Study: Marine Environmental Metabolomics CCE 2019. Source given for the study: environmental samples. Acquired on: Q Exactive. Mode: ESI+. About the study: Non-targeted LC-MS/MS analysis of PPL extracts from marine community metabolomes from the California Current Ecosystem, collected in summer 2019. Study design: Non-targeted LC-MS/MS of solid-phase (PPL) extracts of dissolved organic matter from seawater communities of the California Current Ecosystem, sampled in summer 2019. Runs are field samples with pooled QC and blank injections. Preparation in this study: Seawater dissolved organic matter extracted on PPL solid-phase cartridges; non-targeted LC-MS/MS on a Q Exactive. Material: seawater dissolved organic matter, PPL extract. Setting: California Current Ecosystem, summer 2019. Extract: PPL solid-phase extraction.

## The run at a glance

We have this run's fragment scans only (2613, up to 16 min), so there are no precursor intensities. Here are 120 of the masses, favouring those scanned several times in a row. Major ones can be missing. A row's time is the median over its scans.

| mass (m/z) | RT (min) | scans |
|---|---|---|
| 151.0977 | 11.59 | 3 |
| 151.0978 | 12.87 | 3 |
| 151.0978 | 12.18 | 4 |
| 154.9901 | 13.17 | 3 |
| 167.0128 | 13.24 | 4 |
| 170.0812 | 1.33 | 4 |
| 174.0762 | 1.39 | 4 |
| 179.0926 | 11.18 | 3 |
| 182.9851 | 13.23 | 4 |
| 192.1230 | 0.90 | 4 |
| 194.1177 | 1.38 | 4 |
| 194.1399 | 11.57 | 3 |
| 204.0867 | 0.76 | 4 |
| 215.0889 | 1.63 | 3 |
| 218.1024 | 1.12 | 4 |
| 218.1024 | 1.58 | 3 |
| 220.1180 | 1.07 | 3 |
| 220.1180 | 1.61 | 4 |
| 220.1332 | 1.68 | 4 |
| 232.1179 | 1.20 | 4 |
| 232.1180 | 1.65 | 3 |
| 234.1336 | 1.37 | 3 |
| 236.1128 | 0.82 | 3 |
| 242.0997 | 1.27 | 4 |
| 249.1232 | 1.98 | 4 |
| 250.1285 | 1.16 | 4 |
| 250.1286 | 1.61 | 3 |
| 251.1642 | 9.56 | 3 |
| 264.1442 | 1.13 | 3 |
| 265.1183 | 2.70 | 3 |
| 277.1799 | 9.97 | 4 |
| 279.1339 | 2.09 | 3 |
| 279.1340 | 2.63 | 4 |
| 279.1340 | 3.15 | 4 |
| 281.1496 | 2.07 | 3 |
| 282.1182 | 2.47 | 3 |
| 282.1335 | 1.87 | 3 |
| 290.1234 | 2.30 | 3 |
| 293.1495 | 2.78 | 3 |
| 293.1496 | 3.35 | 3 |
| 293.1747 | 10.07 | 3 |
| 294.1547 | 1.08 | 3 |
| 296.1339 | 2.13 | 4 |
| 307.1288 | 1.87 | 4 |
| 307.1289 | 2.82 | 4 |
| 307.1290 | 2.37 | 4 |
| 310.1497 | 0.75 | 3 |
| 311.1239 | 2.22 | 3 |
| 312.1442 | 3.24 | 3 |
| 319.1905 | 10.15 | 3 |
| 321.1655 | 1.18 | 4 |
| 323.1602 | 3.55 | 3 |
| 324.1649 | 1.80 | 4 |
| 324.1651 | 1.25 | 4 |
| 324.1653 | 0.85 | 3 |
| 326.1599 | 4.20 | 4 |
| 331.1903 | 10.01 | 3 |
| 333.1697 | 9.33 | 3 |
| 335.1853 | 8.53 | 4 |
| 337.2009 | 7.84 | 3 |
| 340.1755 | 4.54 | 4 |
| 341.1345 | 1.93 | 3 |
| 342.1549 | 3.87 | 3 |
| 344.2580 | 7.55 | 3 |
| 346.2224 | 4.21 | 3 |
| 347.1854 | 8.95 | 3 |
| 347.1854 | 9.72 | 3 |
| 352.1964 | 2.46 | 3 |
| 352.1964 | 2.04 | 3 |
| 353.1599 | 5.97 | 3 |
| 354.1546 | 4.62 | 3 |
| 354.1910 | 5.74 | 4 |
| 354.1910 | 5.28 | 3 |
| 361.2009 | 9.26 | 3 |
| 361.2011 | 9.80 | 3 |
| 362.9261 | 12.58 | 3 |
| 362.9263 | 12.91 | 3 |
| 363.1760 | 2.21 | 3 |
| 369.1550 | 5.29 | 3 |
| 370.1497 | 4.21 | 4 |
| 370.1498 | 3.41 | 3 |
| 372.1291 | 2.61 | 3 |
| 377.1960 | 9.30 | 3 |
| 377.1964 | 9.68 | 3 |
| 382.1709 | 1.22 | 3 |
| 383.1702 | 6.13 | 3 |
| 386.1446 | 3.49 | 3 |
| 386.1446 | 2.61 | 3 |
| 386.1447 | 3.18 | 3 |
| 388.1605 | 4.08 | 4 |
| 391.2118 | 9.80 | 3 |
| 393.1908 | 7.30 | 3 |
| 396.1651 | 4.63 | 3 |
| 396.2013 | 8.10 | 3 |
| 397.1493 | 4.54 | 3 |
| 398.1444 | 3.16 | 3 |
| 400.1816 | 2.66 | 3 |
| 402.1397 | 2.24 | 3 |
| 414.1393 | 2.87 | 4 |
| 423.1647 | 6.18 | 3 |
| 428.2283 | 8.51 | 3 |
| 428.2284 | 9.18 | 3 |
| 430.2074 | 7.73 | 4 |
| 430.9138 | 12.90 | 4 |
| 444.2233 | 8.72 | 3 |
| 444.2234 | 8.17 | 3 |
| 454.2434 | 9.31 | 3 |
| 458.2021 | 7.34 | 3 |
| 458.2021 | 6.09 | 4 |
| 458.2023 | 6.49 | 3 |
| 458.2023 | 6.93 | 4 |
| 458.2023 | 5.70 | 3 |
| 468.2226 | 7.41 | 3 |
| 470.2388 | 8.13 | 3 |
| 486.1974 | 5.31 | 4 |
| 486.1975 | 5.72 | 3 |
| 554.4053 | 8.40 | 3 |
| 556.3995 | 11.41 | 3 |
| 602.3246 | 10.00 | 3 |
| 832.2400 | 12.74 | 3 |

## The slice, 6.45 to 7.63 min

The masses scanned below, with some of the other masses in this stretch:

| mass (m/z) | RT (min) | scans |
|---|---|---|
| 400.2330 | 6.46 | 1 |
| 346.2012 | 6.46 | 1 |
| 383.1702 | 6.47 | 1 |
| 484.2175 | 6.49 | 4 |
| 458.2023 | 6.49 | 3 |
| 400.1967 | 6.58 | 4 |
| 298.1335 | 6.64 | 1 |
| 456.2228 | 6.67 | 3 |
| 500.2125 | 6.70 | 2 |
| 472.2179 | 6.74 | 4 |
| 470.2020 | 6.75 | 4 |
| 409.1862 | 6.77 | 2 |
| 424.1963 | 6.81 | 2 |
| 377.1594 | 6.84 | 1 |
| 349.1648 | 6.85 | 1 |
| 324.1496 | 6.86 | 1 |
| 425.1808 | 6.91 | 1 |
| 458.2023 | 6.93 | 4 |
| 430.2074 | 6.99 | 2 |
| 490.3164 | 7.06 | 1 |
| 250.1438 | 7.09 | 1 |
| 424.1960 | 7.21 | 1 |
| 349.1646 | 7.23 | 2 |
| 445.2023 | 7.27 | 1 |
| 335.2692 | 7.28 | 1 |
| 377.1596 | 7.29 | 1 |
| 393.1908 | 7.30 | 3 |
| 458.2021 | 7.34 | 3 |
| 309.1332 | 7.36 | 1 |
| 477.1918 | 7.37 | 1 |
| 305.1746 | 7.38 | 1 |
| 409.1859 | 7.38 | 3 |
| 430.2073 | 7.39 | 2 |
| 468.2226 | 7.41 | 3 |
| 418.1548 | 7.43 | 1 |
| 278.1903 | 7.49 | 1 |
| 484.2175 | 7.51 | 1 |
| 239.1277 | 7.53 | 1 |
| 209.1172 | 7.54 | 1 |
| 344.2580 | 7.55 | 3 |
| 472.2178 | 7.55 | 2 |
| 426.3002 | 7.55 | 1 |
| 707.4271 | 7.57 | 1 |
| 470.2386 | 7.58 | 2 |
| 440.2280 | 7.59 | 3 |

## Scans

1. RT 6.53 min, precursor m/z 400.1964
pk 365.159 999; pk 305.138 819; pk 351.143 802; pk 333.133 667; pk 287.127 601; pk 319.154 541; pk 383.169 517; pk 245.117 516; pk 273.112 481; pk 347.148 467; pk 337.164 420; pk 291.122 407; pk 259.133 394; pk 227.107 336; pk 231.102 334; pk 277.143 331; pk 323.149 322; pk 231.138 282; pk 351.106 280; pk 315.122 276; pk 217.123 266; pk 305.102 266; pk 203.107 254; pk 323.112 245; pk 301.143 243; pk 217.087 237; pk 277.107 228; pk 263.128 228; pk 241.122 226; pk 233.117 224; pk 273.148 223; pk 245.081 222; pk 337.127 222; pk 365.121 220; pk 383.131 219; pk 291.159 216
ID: Likely formula C19H26O8 ([M+NH4]+, ion C19H30NO8+).

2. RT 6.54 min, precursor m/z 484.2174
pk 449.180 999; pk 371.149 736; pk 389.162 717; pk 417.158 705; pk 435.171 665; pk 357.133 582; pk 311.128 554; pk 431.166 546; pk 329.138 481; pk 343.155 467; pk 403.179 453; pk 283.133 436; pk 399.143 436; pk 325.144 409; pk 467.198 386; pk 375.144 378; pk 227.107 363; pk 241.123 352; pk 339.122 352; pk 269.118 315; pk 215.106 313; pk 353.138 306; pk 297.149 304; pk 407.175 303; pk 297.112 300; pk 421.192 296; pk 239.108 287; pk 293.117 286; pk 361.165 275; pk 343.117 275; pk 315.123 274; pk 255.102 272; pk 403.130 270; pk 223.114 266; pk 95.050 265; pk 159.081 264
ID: Likely formula C23H30O10 ([M+NH4]+, ion C23H34NO10+).

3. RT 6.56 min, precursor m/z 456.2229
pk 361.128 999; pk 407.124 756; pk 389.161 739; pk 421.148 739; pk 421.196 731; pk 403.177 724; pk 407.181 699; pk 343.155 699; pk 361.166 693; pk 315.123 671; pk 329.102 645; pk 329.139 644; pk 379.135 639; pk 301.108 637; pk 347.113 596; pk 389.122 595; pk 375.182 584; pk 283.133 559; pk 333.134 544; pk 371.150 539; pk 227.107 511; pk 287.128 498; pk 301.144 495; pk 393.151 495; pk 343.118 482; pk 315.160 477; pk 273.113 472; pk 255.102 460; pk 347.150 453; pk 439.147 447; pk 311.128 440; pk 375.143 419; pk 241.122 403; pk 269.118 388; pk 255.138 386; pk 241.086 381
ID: Likely formula C22H30O9 ([M+NH4]+, ion C22H34NO9+).

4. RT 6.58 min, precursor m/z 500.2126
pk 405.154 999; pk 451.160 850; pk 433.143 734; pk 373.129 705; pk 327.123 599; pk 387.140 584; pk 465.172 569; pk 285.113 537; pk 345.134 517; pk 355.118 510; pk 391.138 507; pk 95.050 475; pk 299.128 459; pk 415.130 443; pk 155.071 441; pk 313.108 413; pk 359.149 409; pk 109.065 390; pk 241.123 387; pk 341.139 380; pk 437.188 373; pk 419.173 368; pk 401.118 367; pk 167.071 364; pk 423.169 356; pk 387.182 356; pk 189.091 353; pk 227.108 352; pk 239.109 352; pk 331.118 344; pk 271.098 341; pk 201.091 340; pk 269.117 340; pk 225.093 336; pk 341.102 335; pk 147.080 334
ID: Composition C23H34NO11+; not identified further. (p = 1.00).
Fragment ions: 95.050 = C6H7O+; 109.065 = C7H9O+; 147.080 = C10H11O+; 155.071 = C8H11O3+; 167.071 = C9H11O3+; 189.091 = C12H13O2+; 201.091 = C13H13O2+; 227.108 = C15H15O2+; 241.123 = C16H17O2+; 269.117 = C17H17O3+; 271.098 = C16H15O4+; 341.139 = C20H21O5+; 355.118 = C20H19O6+; 359.149 = C20H23O6+; 373.129 = C20H21O7+; 387.182 = C22H27O6+; 451.160 = C22H27O10+

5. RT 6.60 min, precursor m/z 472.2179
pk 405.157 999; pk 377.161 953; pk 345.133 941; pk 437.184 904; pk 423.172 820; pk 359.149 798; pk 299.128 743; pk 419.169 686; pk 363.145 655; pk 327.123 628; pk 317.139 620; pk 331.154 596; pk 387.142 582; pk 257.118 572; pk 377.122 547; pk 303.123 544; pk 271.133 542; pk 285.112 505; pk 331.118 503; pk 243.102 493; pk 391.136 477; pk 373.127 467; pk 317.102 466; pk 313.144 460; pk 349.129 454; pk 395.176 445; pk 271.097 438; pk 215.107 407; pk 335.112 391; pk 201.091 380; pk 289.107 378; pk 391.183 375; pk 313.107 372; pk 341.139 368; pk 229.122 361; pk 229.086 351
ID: Composition C22H34NO10+; not identified further.

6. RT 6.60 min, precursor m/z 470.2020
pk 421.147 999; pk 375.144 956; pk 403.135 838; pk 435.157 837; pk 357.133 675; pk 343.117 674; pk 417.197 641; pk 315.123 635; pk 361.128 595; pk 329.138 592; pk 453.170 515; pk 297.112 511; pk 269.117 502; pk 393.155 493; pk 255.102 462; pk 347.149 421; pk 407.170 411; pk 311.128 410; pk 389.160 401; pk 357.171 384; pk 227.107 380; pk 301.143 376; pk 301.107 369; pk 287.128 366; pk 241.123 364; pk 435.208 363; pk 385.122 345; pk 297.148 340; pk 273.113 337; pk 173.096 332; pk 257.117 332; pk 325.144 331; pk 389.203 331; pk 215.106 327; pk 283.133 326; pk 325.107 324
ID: Likely formula C22H28O10 ([M+NH4]+, ion C22H32NO10+). (p = 0.96).
Fragment ions: 173.096 = C12H13O+; 215.106 = C14H15O2+; 227.107 = C15H15O2+; 241.123 = C16H17O2+; 255.102 = C16H15O3+; 257.117 = C16H17O3+; 273.113 = C16H17O4+ loss of C6H15NO6; 287.128 = C17H19O4+ loss of C5H13NO6; 297.148 = C19H21O3+; 301.143 = C18H21O4+ loss of C4H11NO6; 311.128 = C19H19O4+; 325.107 = C19H17O5+; 325.144 = C20H21O4+; 329.138 = C19H21O5+; 343.117 = C19H19O6+; 347.149 = C19H23O6+ loss of C3H9NO4; 357.171 = C21H25O5+; 361.128 = C19H21O7+; 375.144 = C20H23O7+; 389.160 = C21H25O7+; 393.155 = C20H25O8+ loss of C2H7NO2

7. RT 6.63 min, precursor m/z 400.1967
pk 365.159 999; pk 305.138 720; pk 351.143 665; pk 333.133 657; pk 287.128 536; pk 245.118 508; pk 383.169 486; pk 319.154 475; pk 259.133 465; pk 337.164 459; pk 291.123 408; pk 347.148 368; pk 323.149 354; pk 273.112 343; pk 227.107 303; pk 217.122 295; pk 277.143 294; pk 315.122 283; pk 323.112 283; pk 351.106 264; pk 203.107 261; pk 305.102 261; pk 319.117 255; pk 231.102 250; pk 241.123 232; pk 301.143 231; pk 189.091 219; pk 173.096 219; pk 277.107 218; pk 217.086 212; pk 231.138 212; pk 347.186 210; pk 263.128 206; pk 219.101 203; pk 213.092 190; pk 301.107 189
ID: Likely formula C19H26O8 ([M+NH4]+, ion C19H30NO8+).

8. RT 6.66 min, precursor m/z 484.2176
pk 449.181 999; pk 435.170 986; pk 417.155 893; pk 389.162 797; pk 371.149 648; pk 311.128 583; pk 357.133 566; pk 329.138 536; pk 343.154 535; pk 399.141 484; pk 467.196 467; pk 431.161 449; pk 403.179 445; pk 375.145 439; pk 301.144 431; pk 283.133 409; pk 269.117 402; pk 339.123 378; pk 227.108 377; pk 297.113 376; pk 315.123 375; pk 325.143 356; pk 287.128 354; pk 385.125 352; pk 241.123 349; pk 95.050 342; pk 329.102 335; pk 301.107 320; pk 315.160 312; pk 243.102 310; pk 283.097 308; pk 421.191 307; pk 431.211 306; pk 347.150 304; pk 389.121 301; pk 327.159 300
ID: Likely formula C23H30O10 ([M+NH4]+, ion C23H34NO10+).

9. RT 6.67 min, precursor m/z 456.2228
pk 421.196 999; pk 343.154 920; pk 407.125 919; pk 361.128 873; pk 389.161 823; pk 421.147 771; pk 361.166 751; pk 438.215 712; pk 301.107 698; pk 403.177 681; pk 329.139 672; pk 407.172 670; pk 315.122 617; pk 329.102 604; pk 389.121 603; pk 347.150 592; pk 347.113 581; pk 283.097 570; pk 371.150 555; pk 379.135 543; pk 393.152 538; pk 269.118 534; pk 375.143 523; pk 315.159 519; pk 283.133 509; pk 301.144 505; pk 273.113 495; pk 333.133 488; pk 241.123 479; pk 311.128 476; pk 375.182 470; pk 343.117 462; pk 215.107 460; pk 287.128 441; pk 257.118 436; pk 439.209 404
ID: Likely formula C22H30O9 ([M+NH4]+, ion C22H34NO9+).

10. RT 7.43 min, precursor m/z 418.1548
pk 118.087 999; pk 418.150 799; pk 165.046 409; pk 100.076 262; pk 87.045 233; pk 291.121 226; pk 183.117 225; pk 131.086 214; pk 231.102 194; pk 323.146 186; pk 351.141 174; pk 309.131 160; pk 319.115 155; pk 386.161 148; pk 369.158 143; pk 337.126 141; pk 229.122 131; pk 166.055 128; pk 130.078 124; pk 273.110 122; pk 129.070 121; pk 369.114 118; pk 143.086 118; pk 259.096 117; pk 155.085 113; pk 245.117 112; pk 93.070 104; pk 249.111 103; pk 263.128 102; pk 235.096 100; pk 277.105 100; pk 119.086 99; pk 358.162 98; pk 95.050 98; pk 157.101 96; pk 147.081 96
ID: By mass alone: 143.086 C11H11+, 131.086 C10H11+, 129.070 C10H9+, 119.086 C9H11+, 118.087 C5H12NO2+, 100.076 C5H10NO+, 95.050 C6H7O+, 93.070 C7H9+, 87.045 C4H7O2+.

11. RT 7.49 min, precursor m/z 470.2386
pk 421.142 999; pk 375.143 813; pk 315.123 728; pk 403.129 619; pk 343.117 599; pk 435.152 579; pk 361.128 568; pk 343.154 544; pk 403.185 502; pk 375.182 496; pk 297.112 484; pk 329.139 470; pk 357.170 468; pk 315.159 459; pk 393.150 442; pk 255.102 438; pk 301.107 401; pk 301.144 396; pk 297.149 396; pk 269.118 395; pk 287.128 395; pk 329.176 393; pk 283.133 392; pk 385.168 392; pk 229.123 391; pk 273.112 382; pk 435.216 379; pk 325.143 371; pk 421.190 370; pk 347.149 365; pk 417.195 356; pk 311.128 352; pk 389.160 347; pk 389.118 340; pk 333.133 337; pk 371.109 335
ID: Composition C23H36NO9+; not identified further. Much of the strong signal is not assigned to this ion.

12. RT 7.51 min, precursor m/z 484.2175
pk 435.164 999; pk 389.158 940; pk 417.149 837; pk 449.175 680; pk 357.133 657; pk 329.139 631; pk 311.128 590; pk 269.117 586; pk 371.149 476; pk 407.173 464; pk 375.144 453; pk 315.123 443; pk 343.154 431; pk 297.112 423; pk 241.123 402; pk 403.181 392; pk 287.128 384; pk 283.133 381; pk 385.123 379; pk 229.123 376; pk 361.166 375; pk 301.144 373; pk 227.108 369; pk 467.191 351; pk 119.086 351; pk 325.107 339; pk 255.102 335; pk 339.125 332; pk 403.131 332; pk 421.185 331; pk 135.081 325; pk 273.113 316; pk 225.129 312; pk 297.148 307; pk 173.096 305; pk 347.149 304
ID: Composition C23H34NO10+; not identified further. A better scan would help confirm this.

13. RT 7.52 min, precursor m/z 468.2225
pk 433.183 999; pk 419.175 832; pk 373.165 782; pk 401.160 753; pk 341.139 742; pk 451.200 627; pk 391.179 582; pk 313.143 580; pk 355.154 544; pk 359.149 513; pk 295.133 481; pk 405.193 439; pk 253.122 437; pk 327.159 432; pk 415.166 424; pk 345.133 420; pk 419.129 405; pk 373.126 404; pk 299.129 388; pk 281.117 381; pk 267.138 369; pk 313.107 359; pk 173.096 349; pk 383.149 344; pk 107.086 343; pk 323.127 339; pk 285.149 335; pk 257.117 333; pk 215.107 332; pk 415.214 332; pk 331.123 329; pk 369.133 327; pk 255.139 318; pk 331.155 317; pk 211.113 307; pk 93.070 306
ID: Composition C23H34NO9+; not identified further.

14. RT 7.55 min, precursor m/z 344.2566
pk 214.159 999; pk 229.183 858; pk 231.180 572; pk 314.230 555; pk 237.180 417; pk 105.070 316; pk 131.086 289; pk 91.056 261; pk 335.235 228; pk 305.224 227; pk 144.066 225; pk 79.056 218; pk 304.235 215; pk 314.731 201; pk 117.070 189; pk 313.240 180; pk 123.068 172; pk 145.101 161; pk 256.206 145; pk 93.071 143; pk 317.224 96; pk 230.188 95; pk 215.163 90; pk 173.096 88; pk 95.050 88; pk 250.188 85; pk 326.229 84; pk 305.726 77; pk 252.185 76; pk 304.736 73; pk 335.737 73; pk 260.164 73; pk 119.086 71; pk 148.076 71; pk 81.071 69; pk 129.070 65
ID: By mass alone: 148.076 C9H10NO+, 144.066 C6H10NO3+, 131.086 C10H11+, 129.070 C10H9+, 119.086 C9H11+, 117.070 C9H9+, 105.070 C8H9+, 95.050 C6H7O+.

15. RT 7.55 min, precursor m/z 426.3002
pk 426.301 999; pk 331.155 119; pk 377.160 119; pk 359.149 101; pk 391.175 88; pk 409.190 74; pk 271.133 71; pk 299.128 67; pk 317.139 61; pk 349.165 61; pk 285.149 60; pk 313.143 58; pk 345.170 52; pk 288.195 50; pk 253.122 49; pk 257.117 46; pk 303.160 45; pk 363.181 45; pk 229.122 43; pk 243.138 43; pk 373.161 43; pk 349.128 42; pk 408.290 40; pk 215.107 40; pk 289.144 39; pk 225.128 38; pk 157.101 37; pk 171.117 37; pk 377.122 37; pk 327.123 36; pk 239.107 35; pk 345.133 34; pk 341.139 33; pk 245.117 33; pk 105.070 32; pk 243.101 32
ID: Best ion formula, uncertain: C27H40NO3+. A better scan would help confirm this.

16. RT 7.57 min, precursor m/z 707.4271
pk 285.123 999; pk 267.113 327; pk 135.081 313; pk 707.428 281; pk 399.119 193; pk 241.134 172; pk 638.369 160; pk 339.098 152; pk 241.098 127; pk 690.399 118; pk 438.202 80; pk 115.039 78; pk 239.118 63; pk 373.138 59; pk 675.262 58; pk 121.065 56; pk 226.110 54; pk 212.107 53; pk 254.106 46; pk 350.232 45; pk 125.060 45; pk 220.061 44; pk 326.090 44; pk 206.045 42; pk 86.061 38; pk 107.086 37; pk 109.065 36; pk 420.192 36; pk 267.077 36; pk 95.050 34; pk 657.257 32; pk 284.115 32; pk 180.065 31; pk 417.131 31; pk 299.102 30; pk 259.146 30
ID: Candidate ion formulas, none certain: C41H59N2O8+, score 0.60. Under C41H59N2O8+: peaks explained: 638.369 C37H52NO8+, 399.119 C20H19N2O7+, 350.232 C20H32NO4+, 339.098 C18H15N2O5+, 285.123 C16H17N2O3+, 267.113 C16H15N2O2+, 241.134 C15H17N2O+, 241.098 C14H13N2O2+, 239.118 C15H15N2O+, 220.061 C11H10NO4+, 212.107 C14H14NO+, 206.045 C10H8NO4+, 135.081 C9H11O+, 125.060 C7H9O2+, 121.065 C8H9O+, 115.039 C5H7O3+.

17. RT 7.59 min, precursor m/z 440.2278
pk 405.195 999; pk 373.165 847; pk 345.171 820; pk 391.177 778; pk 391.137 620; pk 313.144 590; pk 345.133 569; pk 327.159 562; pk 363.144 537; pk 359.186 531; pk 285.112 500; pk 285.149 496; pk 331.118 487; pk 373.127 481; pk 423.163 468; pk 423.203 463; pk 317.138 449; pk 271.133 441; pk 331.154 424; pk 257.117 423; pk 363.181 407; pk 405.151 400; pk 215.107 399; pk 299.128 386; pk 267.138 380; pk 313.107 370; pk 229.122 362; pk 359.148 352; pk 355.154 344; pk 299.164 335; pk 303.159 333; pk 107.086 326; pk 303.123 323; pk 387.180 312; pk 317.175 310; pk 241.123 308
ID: Likely formula C22H30O8 ([M+NH4]+, ion C22H34NO8+). (p = 0.98).
Fragment ions: 107.086 = C8H11+; 215.107 = C14H15O2+; 229.122 = C15H17O2+; 241.123 = C16H17O2+; 299.164 = C19H23O3+; 303.159 = C18H23O4+ loss of C4H11NO4; 313.144 = C19H21O4+; 317.175 = C19H25O4+ loss of C3H9NO4; 327.159 = C20H23O4+; 331.154 = C19H23O5+; 345.171 = C20H25O5+; 355.154 = C21H23O5+; 359.186 = C21H27O5+; 363.144 = C19H23O7+; 363.181 = C20H27O6+ loss of C2H7NO2; 373.165 = C21H25O6+; 387.180 = C22H27O6+ loss of 2 H2O + NH3; 391.177 = C21H27O7+; 423.203 = C22H31O8+ loss of NH3

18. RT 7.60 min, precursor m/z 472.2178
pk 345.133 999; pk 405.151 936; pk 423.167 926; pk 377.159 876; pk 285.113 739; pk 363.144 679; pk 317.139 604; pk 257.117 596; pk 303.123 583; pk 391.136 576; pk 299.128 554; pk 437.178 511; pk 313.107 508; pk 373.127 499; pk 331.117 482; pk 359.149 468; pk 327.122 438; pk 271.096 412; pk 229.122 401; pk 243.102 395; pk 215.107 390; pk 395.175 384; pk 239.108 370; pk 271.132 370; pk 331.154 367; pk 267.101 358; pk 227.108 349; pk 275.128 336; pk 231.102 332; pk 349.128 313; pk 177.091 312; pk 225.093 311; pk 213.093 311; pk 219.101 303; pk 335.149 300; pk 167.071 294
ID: Likely formula C22H30O10 ([M+NH4]+, ion C22H34NO10+).

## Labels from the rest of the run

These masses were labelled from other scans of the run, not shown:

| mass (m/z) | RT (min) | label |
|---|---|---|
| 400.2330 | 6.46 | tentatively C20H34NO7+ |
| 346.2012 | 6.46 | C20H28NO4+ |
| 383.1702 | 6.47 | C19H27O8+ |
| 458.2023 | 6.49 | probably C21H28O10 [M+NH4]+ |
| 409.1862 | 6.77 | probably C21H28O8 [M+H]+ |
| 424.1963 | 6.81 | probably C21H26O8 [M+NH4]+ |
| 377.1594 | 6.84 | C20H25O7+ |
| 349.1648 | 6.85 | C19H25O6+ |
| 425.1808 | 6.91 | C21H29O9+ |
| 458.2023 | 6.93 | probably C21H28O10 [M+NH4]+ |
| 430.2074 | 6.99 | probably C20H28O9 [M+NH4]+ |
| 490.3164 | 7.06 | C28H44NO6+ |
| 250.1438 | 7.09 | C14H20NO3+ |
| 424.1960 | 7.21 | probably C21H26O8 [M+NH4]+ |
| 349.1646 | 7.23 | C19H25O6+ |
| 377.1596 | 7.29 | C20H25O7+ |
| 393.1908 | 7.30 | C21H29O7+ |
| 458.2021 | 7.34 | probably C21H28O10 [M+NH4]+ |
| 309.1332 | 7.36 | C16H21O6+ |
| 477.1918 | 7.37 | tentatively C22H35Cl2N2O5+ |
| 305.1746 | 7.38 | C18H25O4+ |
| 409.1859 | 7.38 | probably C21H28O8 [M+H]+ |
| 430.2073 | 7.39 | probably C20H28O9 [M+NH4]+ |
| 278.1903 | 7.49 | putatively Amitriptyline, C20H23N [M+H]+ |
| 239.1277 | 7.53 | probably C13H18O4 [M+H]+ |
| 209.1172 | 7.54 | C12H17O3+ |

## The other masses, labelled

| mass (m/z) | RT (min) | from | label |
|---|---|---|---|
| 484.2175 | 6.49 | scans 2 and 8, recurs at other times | probably C23H30O10 [M+NH4]+ (perhaps background, or a peak's tail) |
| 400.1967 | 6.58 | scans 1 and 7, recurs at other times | probably C19H26O8 [M+NH4]+ (perhaps background, or a peak's tail) |
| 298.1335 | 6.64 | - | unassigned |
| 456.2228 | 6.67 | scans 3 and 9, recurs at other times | probably C22H30O9 [M+NH4]+ (perhaps background, or a peak's tail) |
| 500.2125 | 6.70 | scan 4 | C23H34NO11+ |
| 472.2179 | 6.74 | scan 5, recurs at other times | probably C22H34NO10+ (perhaps background, or a peak's tail) |
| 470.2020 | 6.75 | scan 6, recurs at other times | probably C22H28O10 [M+NH4]+ (perhaps background, or a peak's tail) |
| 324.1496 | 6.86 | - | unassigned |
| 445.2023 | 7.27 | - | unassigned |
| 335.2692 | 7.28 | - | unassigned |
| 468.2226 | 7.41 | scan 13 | probably C23H34NO9+ |
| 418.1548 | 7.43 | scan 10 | unassigned |
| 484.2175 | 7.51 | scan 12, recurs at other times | probably C23H34NO10+ (perhaps background, or a peak's tail) |
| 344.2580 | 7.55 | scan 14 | unassigned |
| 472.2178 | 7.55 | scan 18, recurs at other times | probably C22H30O10 [M+NH4]+ (perhaps background, or a peak's tail) |
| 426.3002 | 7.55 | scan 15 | tentatively C27H40NO3+ |
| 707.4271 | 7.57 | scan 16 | unassigned |
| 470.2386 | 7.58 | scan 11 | probably C23H36NO9+ (the spectrum may be mixed) |
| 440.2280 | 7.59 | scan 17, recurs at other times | probably C22H30O8 [M+NH4]+ (perhaps background, or a peak's tail) |